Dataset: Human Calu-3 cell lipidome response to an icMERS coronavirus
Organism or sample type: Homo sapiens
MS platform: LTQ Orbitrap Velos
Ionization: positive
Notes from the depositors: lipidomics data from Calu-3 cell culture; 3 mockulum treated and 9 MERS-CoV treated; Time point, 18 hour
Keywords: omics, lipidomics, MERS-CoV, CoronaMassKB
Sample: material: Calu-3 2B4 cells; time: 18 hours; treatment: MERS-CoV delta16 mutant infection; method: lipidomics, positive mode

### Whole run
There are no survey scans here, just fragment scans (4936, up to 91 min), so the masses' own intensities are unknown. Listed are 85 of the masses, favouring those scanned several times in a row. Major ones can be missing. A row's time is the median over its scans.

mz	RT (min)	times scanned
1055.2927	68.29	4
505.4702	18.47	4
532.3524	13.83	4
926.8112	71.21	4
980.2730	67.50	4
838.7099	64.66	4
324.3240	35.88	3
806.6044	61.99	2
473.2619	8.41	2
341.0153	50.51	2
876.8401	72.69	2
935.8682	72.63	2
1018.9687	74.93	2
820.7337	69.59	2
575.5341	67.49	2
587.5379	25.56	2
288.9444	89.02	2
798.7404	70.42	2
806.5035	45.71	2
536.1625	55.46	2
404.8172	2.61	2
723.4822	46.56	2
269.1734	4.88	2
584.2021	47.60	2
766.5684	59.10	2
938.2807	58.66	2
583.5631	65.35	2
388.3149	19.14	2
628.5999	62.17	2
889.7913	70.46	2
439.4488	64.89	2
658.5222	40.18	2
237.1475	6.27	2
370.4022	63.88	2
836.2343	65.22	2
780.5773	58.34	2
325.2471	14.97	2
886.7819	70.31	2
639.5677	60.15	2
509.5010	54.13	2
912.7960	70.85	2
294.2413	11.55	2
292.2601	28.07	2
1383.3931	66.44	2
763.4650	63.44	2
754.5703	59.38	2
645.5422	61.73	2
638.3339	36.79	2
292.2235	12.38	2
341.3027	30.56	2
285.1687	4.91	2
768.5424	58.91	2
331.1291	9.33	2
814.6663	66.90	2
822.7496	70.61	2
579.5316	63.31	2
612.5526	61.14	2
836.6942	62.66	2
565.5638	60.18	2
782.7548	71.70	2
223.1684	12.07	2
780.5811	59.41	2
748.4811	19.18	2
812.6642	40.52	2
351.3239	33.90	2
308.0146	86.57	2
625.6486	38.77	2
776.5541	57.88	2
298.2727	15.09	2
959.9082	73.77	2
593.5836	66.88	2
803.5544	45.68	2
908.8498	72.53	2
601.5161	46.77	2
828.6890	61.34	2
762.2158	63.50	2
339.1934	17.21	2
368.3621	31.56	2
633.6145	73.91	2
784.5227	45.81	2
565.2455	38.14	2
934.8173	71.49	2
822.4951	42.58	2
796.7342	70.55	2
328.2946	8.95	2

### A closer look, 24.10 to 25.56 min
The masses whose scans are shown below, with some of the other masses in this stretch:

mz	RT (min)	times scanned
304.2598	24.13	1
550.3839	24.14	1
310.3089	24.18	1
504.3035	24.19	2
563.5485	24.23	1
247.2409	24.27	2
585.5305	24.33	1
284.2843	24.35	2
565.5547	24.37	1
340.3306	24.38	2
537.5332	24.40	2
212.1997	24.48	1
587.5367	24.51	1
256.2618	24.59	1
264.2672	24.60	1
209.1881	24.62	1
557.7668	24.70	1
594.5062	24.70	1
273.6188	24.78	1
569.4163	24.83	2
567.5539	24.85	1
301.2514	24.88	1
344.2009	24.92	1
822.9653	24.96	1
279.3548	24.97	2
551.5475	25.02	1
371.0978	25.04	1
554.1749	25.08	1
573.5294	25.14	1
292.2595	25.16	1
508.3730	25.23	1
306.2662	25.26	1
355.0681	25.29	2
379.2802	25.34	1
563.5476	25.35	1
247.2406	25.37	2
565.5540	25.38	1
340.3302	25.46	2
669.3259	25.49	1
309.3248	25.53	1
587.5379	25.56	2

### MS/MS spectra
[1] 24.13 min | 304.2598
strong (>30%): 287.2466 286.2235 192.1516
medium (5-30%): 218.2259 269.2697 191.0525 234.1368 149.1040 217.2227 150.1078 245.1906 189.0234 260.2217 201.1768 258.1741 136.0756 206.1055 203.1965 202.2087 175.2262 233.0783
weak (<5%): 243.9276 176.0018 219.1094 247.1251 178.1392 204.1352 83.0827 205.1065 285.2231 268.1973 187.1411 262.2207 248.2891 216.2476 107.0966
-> Composition C18H35NNaO+; not identified further. Another ion of the same compound would help confirm this. Much of the strong signal is not assigned to this ion.

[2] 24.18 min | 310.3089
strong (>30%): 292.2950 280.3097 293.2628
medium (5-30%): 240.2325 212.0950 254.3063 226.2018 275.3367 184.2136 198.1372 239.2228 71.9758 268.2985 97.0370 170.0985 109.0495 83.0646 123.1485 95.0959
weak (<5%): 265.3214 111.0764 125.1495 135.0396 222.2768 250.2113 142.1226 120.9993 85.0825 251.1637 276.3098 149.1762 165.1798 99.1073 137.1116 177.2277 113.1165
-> Neutral losses: C2H2O to 268.2985. Tentative composition C20H40NO+.

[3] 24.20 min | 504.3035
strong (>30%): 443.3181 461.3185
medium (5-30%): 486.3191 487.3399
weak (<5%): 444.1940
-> Composition C23H48NNaO7P+; not identified further. A better scan would help confirm this. Much of the strong signal is not assigned to this ion.

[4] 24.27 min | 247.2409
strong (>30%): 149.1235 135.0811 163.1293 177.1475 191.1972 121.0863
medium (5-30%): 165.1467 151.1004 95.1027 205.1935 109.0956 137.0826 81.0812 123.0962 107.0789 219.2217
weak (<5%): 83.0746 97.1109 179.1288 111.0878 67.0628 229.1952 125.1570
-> Composition C18H31+; not identified further. A better scan would help confirm this. Much of the strong signal is not assigned to this ion.

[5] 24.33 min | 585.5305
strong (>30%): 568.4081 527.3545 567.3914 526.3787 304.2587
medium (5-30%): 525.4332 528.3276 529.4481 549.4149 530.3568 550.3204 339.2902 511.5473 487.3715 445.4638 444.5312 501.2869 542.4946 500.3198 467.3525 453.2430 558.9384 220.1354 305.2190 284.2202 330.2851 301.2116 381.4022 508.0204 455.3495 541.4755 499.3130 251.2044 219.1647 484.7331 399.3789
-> Composition C36H70N2NaO2+; not identified further. Another ion of the same compound would help confirm this. Much of the strong signal is not assigned to this ion.

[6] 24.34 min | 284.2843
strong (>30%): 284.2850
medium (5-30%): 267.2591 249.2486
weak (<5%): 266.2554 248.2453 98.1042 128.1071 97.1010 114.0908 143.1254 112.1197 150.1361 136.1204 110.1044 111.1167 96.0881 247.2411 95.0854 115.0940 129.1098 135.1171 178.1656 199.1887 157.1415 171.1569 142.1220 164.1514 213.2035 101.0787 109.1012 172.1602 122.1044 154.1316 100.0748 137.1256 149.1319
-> Neutral losses: NH3 to 267.2591, H2O + NH3 to 249.2486. No confident formula. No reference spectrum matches.

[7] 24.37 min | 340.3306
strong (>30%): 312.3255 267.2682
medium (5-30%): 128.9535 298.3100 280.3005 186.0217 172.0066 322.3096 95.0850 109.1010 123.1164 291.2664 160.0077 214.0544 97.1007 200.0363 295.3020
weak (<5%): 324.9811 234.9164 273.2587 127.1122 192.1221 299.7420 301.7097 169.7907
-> Tentative formulas, best first: C20H42N3O+ 0.51. The first would be C20H41N3O as [M+H]+. Under C20H42N3O+: fragments: 298.3100 C19H40NO+, 280.3005 C19H38N+, 267.2682 C18H35O+, 95.0850 C7H11+. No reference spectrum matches.

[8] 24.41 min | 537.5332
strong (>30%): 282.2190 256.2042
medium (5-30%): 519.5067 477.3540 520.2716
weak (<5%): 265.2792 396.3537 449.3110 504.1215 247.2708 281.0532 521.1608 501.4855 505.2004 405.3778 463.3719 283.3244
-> Tentative composition C34H69N2O2+. A better scan would help confirm this.

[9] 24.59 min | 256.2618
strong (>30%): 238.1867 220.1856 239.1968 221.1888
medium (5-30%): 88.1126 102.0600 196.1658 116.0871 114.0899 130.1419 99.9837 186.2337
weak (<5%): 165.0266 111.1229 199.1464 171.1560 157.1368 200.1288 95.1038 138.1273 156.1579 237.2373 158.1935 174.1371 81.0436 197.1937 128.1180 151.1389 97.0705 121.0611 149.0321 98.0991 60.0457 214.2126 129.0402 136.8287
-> Tentative composition C16H34NO+. A better scan would help confirm this. Much of the strong signal is not assigned to this ion.

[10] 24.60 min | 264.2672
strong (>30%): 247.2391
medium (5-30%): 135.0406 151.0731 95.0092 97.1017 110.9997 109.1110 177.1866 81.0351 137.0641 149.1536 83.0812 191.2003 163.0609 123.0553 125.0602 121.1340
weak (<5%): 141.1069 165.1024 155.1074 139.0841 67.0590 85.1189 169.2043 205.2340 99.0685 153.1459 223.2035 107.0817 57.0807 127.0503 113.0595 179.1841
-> Tentative composition C18H34N+.

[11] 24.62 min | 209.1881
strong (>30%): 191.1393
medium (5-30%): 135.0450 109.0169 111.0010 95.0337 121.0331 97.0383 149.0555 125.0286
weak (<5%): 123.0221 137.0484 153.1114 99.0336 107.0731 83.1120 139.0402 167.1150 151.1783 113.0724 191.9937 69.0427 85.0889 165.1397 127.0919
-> Tentative composition C14H25O+. A better scan would help confirm this. Much of the strong signal is not assigned to this ion.

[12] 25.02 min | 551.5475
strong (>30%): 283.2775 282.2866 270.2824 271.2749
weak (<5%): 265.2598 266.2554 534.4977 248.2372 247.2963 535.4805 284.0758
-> Composition C35H71N2O2+; not identified further. A better scan would help confirm this. Much of the strong signal is not assigned to this ion.

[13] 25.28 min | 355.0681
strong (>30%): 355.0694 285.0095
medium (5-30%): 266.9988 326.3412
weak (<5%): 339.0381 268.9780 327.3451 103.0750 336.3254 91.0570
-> Likely siloxane background ion. (p = 0.95)

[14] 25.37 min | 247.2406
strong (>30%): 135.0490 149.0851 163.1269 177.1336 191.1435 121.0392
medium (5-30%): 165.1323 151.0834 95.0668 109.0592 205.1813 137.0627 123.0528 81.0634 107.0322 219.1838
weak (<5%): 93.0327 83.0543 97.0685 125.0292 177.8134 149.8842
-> Composition C18H31+; not identified further. A better scan would help confirm this. Much of the strong signal is not assigned to this ion.

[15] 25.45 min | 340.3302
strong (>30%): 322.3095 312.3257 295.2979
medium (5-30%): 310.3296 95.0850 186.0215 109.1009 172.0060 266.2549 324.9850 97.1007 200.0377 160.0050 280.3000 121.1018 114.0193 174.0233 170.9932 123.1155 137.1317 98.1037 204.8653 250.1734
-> By mass alone: 137.1317 C10H17+, 121.1018 C9H13+, 109.1009 C8H13+, 97.1007 C7H13+, 95.0850 C7H11+. No confident formula. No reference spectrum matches.

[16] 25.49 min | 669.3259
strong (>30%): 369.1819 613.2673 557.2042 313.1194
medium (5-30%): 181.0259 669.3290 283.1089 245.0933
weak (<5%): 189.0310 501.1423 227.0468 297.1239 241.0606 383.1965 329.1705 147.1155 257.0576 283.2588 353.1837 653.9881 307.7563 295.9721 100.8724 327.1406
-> Neutral losses: C4H8 to 613.2673. Tentative formulas, best first: C41H46N2NaO5+ 0.33. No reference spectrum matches.

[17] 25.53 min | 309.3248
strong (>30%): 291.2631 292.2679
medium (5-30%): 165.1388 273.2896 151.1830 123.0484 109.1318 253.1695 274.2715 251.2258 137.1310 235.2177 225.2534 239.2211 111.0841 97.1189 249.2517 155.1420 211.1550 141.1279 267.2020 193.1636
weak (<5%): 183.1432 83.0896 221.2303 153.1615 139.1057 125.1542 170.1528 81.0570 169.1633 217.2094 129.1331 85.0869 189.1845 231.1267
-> Tentative composition C20H41N2+. Another ion of the same compound would help confirm this. Much of the strong signal is not assigned to this ion.

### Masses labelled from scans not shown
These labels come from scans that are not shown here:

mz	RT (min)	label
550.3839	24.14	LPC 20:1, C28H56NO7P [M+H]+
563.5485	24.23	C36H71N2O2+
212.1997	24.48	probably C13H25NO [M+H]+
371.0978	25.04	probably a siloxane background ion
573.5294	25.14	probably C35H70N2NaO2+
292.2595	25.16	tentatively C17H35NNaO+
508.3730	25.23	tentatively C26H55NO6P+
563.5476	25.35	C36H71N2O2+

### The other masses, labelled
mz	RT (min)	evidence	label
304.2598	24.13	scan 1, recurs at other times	probably C18H35NNaO+ (the spectrum may be mixed) (perhaps background, or a peak's tail)
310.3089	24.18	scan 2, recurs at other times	tentatively C20H40NO+ (perhaps background, or a peak's tail)
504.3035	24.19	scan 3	probably C23H48NNaO7P+ (the spectrum may be mixed)
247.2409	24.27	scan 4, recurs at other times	probably C18H31+ (the spectrum may be mixed) (perhaps background, or a peak's tail)
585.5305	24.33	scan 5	probably C36H70N2NaO2+ (the spectrum may be mixed)
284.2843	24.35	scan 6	unknown
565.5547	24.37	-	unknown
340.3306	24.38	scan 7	unknown
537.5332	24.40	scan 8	tentatively C34H69N2O2+
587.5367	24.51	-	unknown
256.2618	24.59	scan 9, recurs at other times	tentatively C16H34NO+ (the spectrum may be mixed) (perhaps background, or a peak's tail)
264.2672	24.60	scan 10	tentatively C18H34N+
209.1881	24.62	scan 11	tentatively C14H25O+ (the spectrum may be mixed)
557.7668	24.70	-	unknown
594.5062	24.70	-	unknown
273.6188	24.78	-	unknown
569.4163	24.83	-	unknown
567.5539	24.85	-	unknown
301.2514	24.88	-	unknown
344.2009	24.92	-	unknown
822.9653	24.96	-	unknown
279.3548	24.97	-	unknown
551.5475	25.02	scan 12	probably C35H71N2O2+ (the spectrum may be mixed)
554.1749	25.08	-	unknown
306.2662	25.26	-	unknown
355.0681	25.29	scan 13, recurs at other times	probably a siloxane background ion (perhaps background, or a peak's tail)
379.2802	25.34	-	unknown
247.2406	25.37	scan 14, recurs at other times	probably C18H31+ (the spectrum may be mixed) (perhaps background, or a peak's tail)
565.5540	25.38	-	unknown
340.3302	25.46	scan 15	unknown
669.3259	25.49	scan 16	unknown
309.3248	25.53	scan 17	tentatively C20H41N2+ (the spectrum may be mixed)
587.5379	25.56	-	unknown